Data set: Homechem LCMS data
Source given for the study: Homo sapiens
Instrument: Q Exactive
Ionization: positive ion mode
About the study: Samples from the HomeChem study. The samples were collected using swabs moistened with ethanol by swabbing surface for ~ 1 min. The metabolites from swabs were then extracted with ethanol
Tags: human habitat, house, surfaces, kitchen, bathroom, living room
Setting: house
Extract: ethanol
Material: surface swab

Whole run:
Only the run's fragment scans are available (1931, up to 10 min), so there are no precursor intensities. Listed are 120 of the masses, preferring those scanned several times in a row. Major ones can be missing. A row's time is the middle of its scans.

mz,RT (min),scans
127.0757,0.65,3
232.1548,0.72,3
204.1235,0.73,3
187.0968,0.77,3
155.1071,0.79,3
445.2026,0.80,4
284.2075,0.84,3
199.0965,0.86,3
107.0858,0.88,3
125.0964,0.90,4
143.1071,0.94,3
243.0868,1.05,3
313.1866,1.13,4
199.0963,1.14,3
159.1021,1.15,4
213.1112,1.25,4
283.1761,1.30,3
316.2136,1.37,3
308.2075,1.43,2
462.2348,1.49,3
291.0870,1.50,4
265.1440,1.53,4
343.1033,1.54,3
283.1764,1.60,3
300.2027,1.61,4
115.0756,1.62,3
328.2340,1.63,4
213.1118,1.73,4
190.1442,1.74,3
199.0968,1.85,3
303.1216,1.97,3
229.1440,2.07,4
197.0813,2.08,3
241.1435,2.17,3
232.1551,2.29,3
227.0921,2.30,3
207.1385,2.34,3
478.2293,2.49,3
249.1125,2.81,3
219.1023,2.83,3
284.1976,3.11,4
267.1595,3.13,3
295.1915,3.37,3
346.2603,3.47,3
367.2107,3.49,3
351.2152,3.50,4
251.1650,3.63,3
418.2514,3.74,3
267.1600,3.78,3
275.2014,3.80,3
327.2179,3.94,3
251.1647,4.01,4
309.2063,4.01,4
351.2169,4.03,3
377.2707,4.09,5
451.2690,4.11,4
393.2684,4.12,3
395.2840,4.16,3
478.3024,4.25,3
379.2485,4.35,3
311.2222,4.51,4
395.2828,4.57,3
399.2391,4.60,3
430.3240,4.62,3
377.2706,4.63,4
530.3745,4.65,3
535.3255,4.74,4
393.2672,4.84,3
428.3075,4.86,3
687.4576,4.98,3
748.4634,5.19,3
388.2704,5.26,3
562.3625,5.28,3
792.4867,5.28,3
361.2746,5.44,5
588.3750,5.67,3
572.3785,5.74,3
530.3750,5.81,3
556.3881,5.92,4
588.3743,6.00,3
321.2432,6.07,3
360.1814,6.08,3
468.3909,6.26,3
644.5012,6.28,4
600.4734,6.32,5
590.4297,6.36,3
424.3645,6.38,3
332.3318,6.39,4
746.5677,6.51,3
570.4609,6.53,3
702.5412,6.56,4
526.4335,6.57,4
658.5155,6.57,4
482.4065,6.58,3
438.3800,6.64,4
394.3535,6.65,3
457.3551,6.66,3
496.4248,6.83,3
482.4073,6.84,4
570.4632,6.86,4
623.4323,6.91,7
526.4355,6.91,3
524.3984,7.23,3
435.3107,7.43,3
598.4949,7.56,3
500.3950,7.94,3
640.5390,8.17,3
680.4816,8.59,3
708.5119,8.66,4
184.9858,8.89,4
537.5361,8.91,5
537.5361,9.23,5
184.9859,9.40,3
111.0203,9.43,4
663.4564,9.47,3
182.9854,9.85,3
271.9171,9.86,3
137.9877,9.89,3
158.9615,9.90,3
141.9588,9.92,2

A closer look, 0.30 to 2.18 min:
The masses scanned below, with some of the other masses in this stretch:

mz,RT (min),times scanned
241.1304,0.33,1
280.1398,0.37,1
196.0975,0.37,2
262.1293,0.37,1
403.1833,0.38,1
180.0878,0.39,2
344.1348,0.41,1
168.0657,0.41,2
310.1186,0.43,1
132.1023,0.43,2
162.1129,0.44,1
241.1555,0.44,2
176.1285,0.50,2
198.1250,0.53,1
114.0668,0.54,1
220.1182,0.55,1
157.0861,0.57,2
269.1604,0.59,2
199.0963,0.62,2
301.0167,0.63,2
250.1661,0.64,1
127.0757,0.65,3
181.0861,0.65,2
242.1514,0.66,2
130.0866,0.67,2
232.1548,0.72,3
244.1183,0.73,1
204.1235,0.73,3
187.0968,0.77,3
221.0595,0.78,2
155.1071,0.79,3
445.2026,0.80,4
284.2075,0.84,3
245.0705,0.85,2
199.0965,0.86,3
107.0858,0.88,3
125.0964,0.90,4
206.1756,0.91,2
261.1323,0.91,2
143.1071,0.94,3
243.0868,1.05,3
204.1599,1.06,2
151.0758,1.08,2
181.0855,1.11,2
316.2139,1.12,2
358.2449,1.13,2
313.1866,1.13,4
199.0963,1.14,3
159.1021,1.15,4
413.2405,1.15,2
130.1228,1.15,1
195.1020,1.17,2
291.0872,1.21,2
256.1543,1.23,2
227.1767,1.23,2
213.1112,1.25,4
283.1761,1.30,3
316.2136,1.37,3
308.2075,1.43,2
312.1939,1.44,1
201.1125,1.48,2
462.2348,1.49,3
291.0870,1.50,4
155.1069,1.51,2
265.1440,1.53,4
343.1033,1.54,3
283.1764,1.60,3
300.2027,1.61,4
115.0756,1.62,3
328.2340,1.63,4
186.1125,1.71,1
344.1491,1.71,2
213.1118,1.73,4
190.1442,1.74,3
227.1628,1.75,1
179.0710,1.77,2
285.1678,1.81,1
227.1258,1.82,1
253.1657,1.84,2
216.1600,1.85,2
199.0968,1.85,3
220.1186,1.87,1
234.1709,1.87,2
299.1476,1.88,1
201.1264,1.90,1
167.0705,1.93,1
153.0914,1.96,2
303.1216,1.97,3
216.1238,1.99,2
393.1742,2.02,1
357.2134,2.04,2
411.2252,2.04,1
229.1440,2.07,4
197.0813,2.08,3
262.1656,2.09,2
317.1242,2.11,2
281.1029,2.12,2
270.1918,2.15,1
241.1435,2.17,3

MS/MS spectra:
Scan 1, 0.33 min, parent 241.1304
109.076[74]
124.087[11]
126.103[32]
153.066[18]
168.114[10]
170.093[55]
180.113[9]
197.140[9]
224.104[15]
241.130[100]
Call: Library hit: Anserine; C10H16N4O3; [M+H]+; n1(C)cncc1CC(NC(=O)CCN)C(=O)O.
Peak assignments:
m/z 109.076 C6H9N2+
m/z 124.087 C6H10N3+
m/z 126.103 C6H12N3+
m/z 153.066 C7H9N2O2+ (*C(Cc1cncn1C)C(=O)O)
m/z 168.114 C8H14N3O+
m/z 170.093 C7H12N3O2+ (*NC(Cc1cncn1C)C(=O)O)
m/z 180.113 C9H14N3O+
m/z 197.140 C9H17N4O+
m/z 224.104 C10H14N3O3+
m/z 241.130 C10H17N4O3+ (precursor)

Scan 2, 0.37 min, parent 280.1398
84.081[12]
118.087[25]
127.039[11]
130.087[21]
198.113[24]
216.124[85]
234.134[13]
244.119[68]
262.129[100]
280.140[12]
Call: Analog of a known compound (CC(C)CC(NC(C=O)C(O)C(O)C(O)CO)C(=O)O); mass difference -14.0157, -CH2. Formula C11H21NO7, [M+H]+. The link is tentative.
Peak assignments:
m/z 118.087 C5H12NO2+
m/z 127.039 C6H7O3+
m/z 198.113 C10H16NO3+
m/z 216.124 C10H18NO4+
m/z 234.134 C10H20NO5+
m/z 244.119 C11H18NO5+
m/z 262.129 C11H20NO6+
m/z 280.140 C11H22NO7+ (precursor)

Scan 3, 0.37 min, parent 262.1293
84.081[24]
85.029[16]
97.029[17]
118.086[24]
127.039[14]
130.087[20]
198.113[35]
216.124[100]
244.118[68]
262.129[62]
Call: Appears at about the same time as scan 2, and together they fit one molecule, C11H21NO7, as [M+H]+ there and [M+H-H2O]+ here. The ion is then C11H20NO6+.
Peak assignments:
m/z 84.081 C5H10N+
m/z 85.029 C4H5O2+
m/z 97.029 C5H5O2+
m/z 118.086 C5H12NO2+
m/z 127.039 C6H7O3+
m/z 130.087 C6H12NO2+
m/z 198.113 C10H16NO3+
m/z 216.124 C10H18NO4+
m/z 244.118 C11H18NO5+
m/z 262.129 C11H20NO6+ (precursor)

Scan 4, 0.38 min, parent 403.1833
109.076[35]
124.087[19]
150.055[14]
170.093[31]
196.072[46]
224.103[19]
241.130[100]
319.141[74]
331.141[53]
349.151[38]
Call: Likely formula C16H26N4O8 ([M+H]+, ion C16H27N4O8+). (p = 0.97).
Peak assignments:
m/z 109.076 C6H9N2+
m/z 124.087 C6H10N3+
m/z 150.055 C8H8NO2+
m/z 170.093 C7H12N3O2+
m/z 196.072 C8H10N3O3+
m/z 224.103 C10H14N3O3+
m/z 241.130 C10H17N4O3+
m/z 349.151 C16H21N4O5+
Candidates for C16H26N4O8 [M+H]+, with the chance of each:
Cn1cncc1CC(NC(=O)CCNCC(=O)C(O)C(O)C(O)CO)C(=O)O (in silico), p=0.23
something else, p=0.77

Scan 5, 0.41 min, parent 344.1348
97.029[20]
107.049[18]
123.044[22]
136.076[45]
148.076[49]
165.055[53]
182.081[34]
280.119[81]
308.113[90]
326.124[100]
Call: Likely formula C15H21NO8 ([M+H]+, ion C15H22NO8+). (p = 0.98). Likely class: Carboxylic acids and derivatives.
Peak assignments:
m/z 97.029 C5H5O2+
m/z 107.049 C7H7O+
m/z 123.044 C7H7O2+
m/z 136.076 C8H10NO+
m/z 148.076 C9H10NO+
m/z 165.055 C9H9O3+
m/z 182.081 C9H12NO3+
m/z 280.119 C14H18NO5+
m/z 308.113 C15H18NO6+
m/z 326.124 C15H20NO7+
Candidates for C15H21NO8 [M+H]+, with the chance of each:
N-(1-deoxy-fructopyranos-1-yl)-tyrosine betaine, O=C(O)C(Cc1ccc(O)cc1)NCC1(O)OCC(O)C(O)C1O, p=0.18
N-Fructosyl tyrosine, O=C(O)C(Cc1ccc(O)cc1)NCC1(O)OC(CO)C(O)C1O, p=0.17
O=C(O)C(Cc1ccc(O)cc1)NCC(=O)C(O)C(O)C(O)CO, p=0.03
something else, p=0.62

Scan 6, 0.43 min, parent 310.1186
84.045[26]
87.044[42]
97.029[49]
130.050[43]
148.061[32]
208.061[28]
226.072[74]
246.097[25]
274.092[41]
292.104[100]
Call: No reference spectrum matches. Formula: undetermined. By mass alone: 97.029 C5H5O2+, 87.044 C4H7O2+, 84.045 C4H6NO+.

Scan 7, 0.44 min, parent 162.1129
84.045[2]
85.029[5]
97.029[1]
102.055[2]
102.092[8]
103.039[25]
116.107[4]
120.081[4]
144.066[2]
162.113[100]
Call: Ion formula C7H16NO3+; adduct and structure open. (p = 1.00).
Peak assignments:
m/z 84.045 C4H6NO+
m/z 85.029 C4H5O2+
m/z 102.055 C4H8NO2+
m/z 102.092 C5H12NO+
m/z 103.039 C4H7O3+
m/z 116.107 C6H14NO+
m/z 162.113 C7H16NO3+ (precursor)

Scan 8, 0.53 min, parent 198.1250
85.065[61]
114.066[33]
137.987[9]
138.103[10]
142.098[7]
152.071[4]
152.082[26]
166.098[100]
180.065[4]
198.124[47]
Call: Likely formula C9H15N3O2 ([M+H]+, ion C9H16N3O2+). (p = 0.77).
Peak assignments:
m/z 85.065 C5H9O+
m/z 114.066 C4H8N3O+
m/z 138.103 C7H12N3+
m/z 142.098 C6H12N3O+
m/z 152.082 C7H10N3O+
m/z 166.098 C8H12N3O+
m/z 198.124 C9H16N3O2+ (precursor)

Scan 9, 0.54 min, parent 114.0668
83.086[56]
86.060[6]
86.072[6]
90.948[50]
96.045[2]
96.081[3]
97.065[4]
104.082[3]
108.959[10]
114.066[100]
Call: Best ion formula, uncertain: C4H8N3O+.

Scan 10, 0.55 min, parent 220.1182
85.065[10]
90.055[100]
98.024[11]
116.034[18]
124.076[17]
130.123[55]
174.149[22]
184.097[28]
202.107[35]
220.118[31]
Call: Tentative: pantothenic acid (C9H17NO5, [M+H]+), C(CNC(=O)C(O)C(C)(C)CO)C(=O)O, or a close isomer. Belongs to Organooxygen compounds.
Peak assignments:
m/z 85.065 C5H9O+
m/z 90.055 C3H8NO2+
m/z 98.024 C4H4NO2+
m/z 116.034 C4H6NO3+
m/z 124.076 C7H10NO+
m/z 184.097 C9H14NO3+
m/z 202.107 C9H16NO4+
m/z 220.118 C9H18NO5+ (precursor)

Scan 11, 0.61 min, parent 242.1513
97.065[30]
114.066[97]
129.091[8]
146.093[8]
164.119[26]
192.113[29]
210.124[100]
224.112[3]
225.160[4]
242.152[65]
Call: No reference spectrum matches. Ranked ion formulas (unconfirmed): C11H20N3O3+ 0.50. Precursor loses CH4O to 210.124. By mass alone: 129.091 C7H13O2+, 114.066 C4H8N3O+, 97.065 C6H9O+.

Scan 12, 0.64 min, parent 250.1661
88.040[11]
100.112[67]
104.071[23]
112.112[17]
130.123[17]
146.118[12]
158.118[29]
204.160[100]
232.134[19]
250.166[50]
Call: Likely formula C11H23NO5 ([M+H]+, ion C11H24NO5+). (p = 0.99).
Peak assignments:
m/z 88.040 C3H6NO2+
m/z 100.112 C6H14N+
m/z 104.071 C4H10NO2+
m/z 112.112 C7H14N+
m/z 130.123 C7H16NO+
m/z 146.118 C7H16NO2+
m/z 158.118 C8H16NO2+
m/z 204.160 C10H22NO3+
m/z 250.166 C11H24NO5+ (precursor)
Candidates for C11H23NO5 [M+H]+, with the chance of each:
CCCCCC(NCC(O)C(O)CO)C(=O)O (in silico), p=0.09
CCCCCC(NC(CO)(CO)CO)C(=O)O (in silico), p=0.03
something else, p=0.88

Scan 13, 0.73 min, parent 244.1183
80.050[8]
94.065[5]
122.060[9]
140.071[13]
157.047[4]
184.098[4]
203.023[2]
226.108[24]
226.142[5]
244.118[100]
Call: Ion formula C11H18NO5+; adduct and structure open. (p = 0.98).
Peak assignments:
m/z 80.050 C5H6N+
m/z 94.065 C6H8N+
m/z 122.060 C7H8NO+
m/z 140.071 C7H10NO2+
m/z 184.098 C9H14NO3+
m/z 226.108 C11H16NO4+
m/z 244.118 C11H18NO5+ (precursor)

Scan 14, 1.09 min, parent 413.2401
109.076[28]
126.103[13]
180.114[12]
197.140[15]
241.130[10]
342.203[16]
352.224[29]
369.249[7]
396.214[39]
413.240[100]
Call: Likely formula C19H32N4O6 ([M+H]+, ion C19H33N4O6+). (p = 0.75). Likely class: Peptidomimetics.
Peak assignments:
m/z 109.076 C6H9N2+
m/z 126.103 C6H12N3+
m/z 180.114 C9H14N3O+
m/z 197.140 C9H17N4O+
m/z 241.130 C10H17N4O3+
m/z 342.203 C16H28N3O5+
m/z 352.224 C18H30N3O4+
m/z 369.249 C18H33N4O4+
m/z 396.214 C19H30N3O6+
m/z 413.240 C19H33N4O6+ (precursor)

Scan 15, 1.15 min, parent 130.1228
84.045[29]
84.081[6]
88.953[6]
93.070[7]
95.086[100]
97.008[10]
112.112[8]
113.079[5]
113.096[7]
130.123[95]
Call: Ion formula C7H16NO+; adduct and structure open. (p = 1.00).
Peak assignments:
m/z 84.081 C5H10N+
m/z 95.086 C7H11+
m/z 112.112 C7H14N+
m/z 113.096 C7H13O+
m/z 130.123 C7H16NO+ (precursor)

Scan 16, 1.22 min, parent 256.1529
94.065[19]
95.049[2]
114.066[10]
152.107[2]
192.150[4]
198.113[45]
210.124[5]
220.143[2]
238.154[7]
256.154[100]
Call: Ion formula C13H22NO4+; adduct and structure open. (p = 0.99).
Peak assignments:
m/z 94.065 C6H8N+
m/z 95.049 C6H7O+
m/z 152.107 C9H14NO+
m/z 198.113 C10H16NO3+
m/z 210.124 C12H18O3+•
m/z 256.154 C13H22NO4+ (precursor)

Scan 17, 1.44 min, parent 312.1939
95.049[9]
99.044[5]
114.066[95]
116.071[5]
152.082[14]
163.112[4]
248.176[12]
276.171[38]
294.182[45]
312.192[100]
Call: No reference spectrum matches. Ranked ion formulas (unconfirmed): C15H26N3O4+ 0.62. The first would be C15H25N3O4 as [M+H]+. If C15H26N3O4+: peaks explained: 294.182 C15H24N3O3+, 276.171 C15H22N3O2+, 248.176 C14H22N3O+, 163.112 C11H15O+, 152.082 C7H10N3O+, 114.066 C4H8N3O+, 99.044 C5H7O2+, 95.049 C6H7O+.

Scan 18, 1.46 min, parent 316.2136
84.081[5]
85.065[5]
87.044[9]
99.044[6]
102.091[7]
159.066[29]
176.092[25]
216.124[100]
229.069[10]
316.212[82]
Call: Tentatively COC(=O)CCC(=O)OCCN1C(C)(C)CC(O)CC1(C)C (C16H29NO5, [M+H]+). (p = 0.65).
Peak assignments:
m/z 84.081 C5H10N+
m/z 85.065 C5H9O+
m/z 87.044 C4H7O2+
m/z 99.044 C5H7O2+
m/z 102.091 C5H12NO+
m/z 159.066 C7H11O4+
m/z 176.092 C7H14NO4+
m/z 216.124 C10H18NO4+
m/z 316.212 C16H30NO5+ (precursor)
Candidates for C16H29NO5 [M+H]+, with the chance of each:
COC(=O)CCC(=O)OCCN1C(C)(C)CC(O)CC1(C)C, p=0.65
C=C(CC(=O)OC)OOCCN1C(C)(C)CC(O)CC1(C)C, p=0.06
COC(=O)CCC(=O)OCCN1C(C)(C)CCC(O)C1(C)C, p=0.03
something else, p=0.26

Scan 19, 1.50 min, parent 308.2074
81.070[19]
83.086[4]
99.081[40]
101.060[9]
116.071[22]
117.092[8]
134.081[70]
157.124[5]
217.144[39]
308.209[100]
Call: Best ion formula, uncertain: C14H30NO6+. (p = 0.64).
Peak assignments:
m/z 81.070 C6H9+
m/z 83.086 C6H11+
m/z 99.081 C6H11O+
m/z 101.060 C5H9O2+
m/z 116.071 C5H10NO2+
m/z 117.092 C6H13O2+
m/z 134.081 C5H12NO3+
m/z 157.124 C9H17O2+
m/z 217.144 C11H21O4+
m/z 308.209 C14H30NO6+ (precursor)

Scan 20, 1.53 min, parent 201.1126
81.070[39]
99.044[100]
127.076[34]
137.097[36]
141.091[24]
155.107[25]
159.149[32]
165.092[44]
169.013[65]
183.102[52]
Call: Likely formula C10H16O4 ([M+H]+, ion C10H17O4+). (p = 0.87).
Peak assignments:
m/z 81.070 C6H9+
m/z 99.044 C5H7O2+
m/z 127.076 C7H11O2+
m/z 137.097 C9H13O+
m/z 141.091 C8H13O2+
m/z 155.107 C9H15O2+
m/z 165.092 C10H13O2+
m/z 183.102 C10H15O3+
Candidates for C10H16O4 [M+H]+, with the chance of each:
6,9-dioxo-decanoic acid, CC(=O)CCC(=O)CCCCC(=O)O, p=0.31
something else, p=0.69

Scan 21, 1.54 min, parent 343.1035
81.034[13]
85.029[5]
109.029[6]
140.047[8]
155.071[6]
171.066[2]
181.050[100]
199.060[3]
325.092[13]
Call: [M+H-H2O]+ of C15H20O10; a weak lead is COc1cc(C(=O)OCC2OC(O)C(O)C(O)C2O)cc(OC)c1O or something close to it. (p = 0.59). Likely class: Tannins.
Peak assignments:
m/z 81.034 C5H5O+
m/z 85.029 C4H5O2+
m/z 109.029 C6H5O2+
m/z 155.071 C8H11O3+
m/z 181.050 C9H9O4+
m/z 325.092 C15H17O8+

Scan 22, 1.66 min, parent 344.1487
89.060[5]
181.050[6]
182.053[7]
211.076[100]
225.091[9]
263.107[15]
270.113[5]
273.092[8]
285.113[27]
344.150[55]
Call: Best ion formula, uncertain: C19H22NO5+. (p = 0.84).
Peak assignments:
m/z 181.050 C9H9O4+
m/z 211.076 C14H11O2+
m/z 225.091 C15H13O2+
m/z 263.107 C18H15O2+
m/z 270.113 C16H16NO3+
m/z 273.092 C19H13O2+
m/z 285.113 C17H17O4+
m/z 344.150 C19H22NO5+ (precursor)

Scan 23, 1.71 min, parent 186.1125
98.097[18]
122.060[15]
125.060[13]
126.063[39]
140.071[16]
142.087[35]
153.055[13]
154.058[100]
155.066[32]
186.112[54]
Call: Best ion formula, uncertain: C9H16NO3+. A better scan would help confirm this.

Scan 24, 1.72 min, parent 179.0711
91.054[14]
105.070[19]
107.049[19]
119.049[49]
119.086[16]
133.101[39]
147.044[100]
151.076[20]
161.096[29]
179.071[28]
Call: [M+H]+ of C10H10O3; a weak lead is Methyl 4-hydroxycinnamate, COC(=O)C=Cc1ccc(O)cc1 or something close to it. (p = 0.54).
Peak assignments:
m/z 91.054 C7H7+
m/z 105.070 C8H9+
m/z 107.049 C7H7O+
m/z 119.049 C8H7O+
m/z 147.044 C9H7O2+
m/z 151.076 C9H11O2+
m/z 179.071 C10H11O3+ (precursor)
Candidates for C10H10O3 [M+H]+, with the chance of each:
Methyl 4-hydroxycinnamate, COC(=O)C=Cc1ccc(O)cc1, p=0.34
Coniferyl aldehyde, COc1cc(C=CC=O)ccc1O, p=0.07
something else, p=0.59

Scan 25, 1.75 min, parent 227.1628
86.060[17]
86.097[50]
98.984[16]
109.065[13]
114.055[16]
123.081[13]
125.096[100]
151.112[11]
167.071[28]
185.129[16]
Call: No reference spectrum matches. Formula: undetermined. By mass alone: 151.112 C10H15O+, 123.081 C8H11O+, 109.065 C7H9O+.

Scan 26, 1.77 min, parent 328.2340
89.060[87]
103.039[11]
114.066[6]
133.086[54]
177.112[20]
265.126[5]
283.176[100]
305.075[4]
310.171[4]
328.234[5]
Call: Tentatively CCOCCOCCOCCOCCOCCOCCO (C14H30O7, [M+NH4]+). (p = 0.62). Likely class: Organooxygen compounds.
Peak assignments:
m/z 89.060 C4H9O2+
m/z 103.039 C4H7O3+
m/z 133.086 C6H13O3+
m/z 177.112 C8H17O4+
m/z 283.176 C12H27O7+
m/z 328.234 C14H34NO7+ (precursor)
Candidates for C14H30O7 [M+NH4]+, with the chance of each:
CCOCCOCCOCCOCCOCCOCCO, p=0.62
something else, p=0.38

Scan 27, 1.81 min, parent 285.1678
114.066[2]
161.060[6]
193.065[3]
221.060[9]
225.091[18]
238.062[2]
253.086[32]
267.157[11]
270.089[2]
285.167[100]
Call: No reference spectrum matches. Formula: undetermined. Precursor loses H2O to 267.157. By mass alone: 114.066 C4H8N3O+.

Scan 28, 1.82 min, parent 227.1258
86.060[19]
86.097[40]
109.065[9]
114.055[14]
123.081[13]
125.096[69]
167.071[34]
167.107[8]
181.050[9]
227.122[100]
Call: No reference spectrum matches. Formula: undetermined. By mass alone: 86.097 C5H12N+.

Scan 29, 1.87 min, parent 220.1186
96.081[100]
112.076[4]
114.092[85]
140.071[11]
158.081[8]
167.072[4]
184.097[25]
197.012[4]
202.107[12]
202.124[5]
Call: Likely formula C9H17NO5 ([M+H]+, ion C9H18NO5+). (p = 0.95).
Peak assignments:
m/z 96.081 C6H10N+
m/z 112.076 C6H10NO+
m/z 114.092 C6H12NO+
m/z 140.071 C7H10NO2+
m/z 158.081 C7H12NO3+
m/z 184.097 C9H14NO3+
m/z 202.107 C9H16NO4+

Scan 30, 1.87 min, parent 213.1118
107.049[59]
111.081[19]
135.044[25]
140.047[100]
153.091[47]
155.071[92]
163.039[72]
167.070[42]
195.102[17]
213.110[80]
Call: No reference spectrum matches. Formula: undetermined. Precursor loses H2O to 195.102, C2H6O to 167.070, C2H4O2 to 153.091. By mass alone: 155.071 C8H11O3+, 111.081 C7H11O+, 107.049 C7H7O+.

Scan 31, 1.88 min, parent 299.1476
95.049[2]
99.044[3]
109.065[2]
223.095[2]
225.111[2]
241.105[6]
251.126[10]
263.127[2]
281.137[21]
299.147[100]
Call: Likely formula C13H24O6 ([M+Na]+, ion C13H24NaO6+). (p = 0.87).
Peak assignments:
m/z 95.049 C6H7O+
m/z 99.044 C5H7O2+
m/z 109.065 C7H9O+
m/z 223.095 C10H16NaO4+
m/z 225.111 C10H18NaO4+
m/z 241.105 C10H18NaO5+
m/z 251.126 C12H20NaO4+
m/z 281.137 C13H22NaO5+
m/z 299.147 C13H24NaO6+ (precursor)

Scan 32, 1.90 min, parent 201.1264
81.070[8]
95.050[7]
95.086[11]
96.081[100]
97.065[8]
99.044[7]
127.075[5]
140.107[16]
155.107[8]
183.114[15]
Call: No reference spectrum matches. Formula: undetermined. By mass alone: 97.065 C6H9O+, 95.086 C7H11+, 95.050 C6H7O+, 81.070 C6H9+.

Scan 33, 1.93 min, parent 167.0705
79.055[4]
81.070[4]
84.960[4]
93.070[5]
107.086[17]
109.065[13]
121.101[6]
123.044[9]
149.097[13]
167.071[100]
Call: Likely formula C9H10O3 ([M+H]+, ion C9H11O3+). (p = 0.85).
Peak assignments:
m/z 79.055 C6H7+
m/z 81.070 C6H9+
m/z 93.070 C7H9+
m/z 109.065 C7H9O+
m/z 123.044 C7H7O2+
m/z 167.071 C9H11O3+ (precursor)

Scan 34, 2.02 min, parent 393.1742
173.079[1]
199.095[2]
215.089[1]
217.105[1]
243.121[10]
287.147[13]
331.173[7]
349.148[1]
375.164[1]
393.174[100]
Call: Likely formula C15H30O10 ([M+Na]+, ion C15H30NaO10+). (p = 0.98).
Peak assignments:
m/z 173.079 C6H14NaO4+
m/z 199.095 C8H16NaO4+
m/z 215.089 C8H16NaO5+
m/z 217.105 C8H18NaO5+
m/z 243.121 C10H20NaO5+
m/z 287.147 C12H24NaO6+
m/z 331.173 C14H28NaO7+
m/z 349.148 C13H26NaO9+
m/z 375.164 C15H28NaO9+
m/z 393.174 C15H30NaO10+ (precursor)
Candidates for C15H30O10 [M+Na]+, with the chance of each:
O=C(O)OCCOCCOCCOCCOCCOCCOCCO, p=0.11
O=C(O)C(O)COCCOCCOCCOCCOCCOCCO (in silico), p=0.07
something else, p=0.82

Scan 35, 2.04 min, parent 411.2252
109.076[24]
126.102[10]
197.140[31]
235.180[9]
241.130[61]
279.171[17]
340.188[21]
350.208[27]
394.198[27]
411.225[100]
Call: Likely formula C19H30N4O6 ([M+H]+, ion C19H31N4O6+). (p = 0.82).
Peak assignments:
m/z 109.076 C6H9N2+
m/z 126.102 C6H12N3+
m/z 197.140 C9H17N4O+
m/z 235.180 C14H23N2O+
m/z 241.130 C10H17N4O3+
m/z 279.171 C15H23N2O3+
m/z 340.188 C16H26N3O5+
m/z 350.208 C18H28N3O4+
m/z 394.198 C19H28N3O6+
m/z 411.225 C19H31N4O6+ (precursor)

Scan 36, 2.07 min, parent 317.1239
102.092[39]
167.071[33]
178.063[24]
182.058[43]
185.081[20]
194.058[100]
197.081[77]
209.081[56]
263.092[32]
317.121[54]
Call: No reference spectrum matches. Formula: undetermined. Precursor loses 3 H2O to 263.092, C5H8O4 to 185.081. By mass alone: 102.092 C5H12NO+.

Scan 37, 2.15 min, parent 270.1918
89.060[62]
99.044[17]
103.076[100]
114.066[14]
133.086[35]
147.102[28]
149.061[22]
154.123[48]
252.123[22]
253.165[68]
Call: Ion formula C11H28NO6+; adduct and structure open. (p = 1.00).
Peak assignments:
m/z 89.060 C4H9O2+
m/z 99.044 C5H7O2+
m/z 103.076 C5H11O2+
m/z 133.086 C6H13O3+
m/z 147.102 C7H15O3+
m/z 154.123 C9H16NO+
m/z 253.165 C11H25O6+

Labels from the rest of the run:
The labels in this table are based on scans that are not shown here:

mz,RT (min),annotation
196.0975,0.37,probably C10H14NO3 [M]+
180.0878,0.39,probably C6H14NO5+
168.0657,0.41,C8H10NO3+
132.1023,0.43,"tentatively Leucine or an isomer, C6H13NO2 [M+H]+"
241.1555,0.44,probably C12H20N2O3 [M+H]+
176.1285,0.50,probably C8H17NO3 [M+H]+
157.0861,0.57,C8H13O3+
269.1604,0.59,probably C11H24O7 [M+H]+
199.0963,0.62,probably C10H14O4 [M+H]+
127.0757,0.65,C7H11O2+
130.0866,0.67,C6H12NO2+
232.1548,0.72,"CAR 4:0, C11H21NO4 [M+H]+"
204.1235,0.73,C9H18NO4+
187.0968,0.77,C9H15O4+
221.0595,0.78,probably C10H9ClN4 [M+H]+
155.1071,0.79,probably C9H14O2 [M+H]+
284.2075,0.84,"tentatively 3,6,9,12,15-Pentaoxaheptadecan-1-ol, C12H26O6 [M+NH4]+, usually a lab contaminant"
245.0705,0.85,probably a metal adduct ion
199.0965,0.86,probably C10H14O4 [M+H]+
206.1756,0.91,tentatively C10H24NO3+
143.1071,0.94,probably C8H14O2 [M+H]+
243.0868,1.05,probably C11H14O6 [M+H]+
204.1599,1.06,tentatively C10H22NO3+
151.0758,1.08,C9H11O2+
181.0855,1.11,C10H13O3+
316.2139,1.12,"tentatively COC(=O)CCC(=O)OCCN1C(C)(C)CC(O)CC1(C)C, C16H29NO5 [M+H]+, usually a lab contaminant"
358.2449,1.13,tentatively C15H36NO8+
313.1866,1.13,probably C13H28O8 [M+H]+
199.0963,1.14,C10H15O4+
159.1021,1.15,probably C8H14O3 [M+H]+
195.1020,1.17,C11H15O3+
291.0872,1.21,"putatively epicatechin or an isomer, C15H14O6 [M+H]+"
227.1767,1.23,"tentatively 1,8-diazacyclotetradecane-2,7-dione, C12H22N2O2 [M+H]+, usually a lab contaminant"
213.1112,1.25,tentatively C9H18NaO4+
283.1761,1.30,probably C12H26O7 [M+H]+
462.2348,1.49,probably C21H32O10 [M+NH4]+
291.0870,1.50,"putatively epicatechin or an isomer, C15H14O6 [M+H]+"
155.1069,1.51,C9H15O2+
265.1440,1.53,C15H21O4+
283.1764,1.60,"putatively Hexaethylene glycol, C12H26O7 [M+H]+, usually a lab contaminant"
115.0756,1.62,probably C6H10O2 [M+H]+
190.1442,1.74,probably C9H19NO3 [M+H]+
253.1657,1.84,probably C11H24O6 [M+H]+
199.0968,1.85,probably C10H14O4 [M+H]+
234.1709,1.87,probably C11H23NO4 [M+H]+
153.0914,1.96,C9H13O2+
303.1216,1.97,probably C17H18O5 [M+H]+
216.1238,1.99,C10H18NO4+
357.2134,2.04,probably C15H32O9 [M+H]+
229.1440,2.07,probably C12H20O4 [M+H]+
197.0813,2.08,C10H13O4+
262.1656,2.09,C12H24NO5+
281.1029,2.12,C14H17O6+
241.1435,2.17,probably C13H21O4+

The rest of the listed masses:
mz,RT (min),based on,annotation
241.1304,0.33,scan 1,"putatively Anserine, C10H16N4O3 [M+H]+"
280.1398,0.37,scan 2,probably C11H21NO7 [M+H]+
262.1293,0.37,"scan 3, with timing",probably [M+H-H2O]+ of the molecule that gives 280.1398 (C11H21NO7)
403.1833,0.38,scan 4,probably C16H26N4O8 [M+H]+
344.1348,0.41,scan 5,probably C15H21NO8 [M+H]+
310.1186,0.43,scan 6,unknown
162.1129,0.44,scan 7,C7H16NO3+
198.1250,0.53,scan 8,probably C9H15N3O2 [M+H]+
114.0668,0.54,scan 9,tentatively C4H8N3O+
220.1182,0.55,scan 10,"tentatively pantothenic acid or an isomer, C9H17NO5 [M+H]+"
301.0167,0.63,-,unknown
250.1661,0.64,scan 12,probably C11H23NO5 [M+H]+
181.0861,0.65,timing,probably [M+H-H2O]+ of the molecule that gives 199.0963 (C10H14O4)
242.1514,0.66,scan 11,unknown
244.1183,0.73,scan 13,C11H18NO5+
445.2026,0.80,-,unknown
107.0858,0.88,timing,probably [M+H-2H2O]+ of the molecule that gives 143.1071 (C8H14O2)
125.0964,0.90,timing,probably [M+H-H2O]+ of the molecule that gives 143.1071 (C8H14O2)
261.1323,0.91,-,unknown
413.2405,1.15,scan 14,probably C19H32N4O6 [M+H]+
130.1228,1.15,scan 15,C7H16NO+
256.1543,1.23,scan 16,C13H22NO4+
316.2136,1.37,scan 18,"tentatively COC(=O)CCC(=O)OCCN1C(C)(C)CC(O)CC1(C)C, C16H29NO5 [M+H]+, usually a lab contaminant"
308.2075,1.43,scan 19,tentatively C14H30NO6+
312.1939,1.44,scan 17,unknown
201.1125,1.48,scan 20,probably C10H16O4 [M+H]+
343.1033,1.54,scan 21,"tentatively COc1cc(C(=O)OCC2OC(O)C(O)C(O)C2O)cc(OC)c1O or an isomer, C15H20O10 [M+H-H2O]+"
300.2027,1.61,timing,"probably [M+NH4]+ of the molecule that gives 283.1764 (putatively Hexaethylene glycol), usually a lab contaminant"
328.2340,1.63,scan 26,"tentatively CCOCCOCCOCCOCCOCCOCCO, C14H30O7 [M+NH4]+, usually a lab contaminant"
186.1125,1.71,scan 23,tentatively C9H16NO3+
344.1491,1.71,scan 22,tentatively C19H22NO5+
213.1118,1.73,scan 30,unknown
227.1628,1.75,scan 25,unknown
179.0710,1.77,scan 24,"tentatively Methyl 4-hydroxycinnamate or an isomer, C10H10O3 [M+H]+"
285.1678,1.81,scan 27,unknown
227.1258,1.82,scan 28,unknown
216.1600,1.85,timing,probably [M+H-H2O]+ of the molecule that gives 234.1709 (C11H23NO4)
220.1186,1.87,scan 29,probably C9H17NO5 [M+H]+
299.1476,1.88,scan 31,probably C13H24O6 [M+Na]+
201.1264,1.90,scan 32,unknown
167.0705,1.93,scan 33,probably C9H10O3 [M+H]+
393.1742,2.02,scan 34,probably C15H30O10 [M+Na]+
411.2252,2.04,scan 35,probably C19H30N4O6 [M+H]+
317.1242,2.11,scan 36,unknown
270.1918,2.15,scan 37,"C11H28NO6+, in a PEG-type series, so probably a contaminant"

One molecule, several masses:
- At 0.37 min, 2 masses probably come from one molecule, C11H21NO7: 280.1398 [M+H]+ and 262.1293 [M+H-H2O]+.
- At 0.62 min, 2 masses probably come from one molecule, C10H14O4: 199.0963 [M+H]+ and 181.0861 [M+H-H2O]+.
- At 0.94 min, 3 masses probably come from one molecule, C8H14O2: 143.1071 [M+H]+, 125.0964 [M+H-H2O]+ and 107.0858 [M+H-2H2O]+.
- At 1.60 min, 2 masses probably come from one molecule, putatively Hexaethylene glycol (C12H26O7), usually a lab contaminant: 283.1764 [M+H]+ and 300.2027 [M+NH4]+.
- At 1.87 min, 2 masses probably come from one molecule, C11H23NO4: 234.1709 [M+H]+ and 216.1600 [M+H-H2O]+.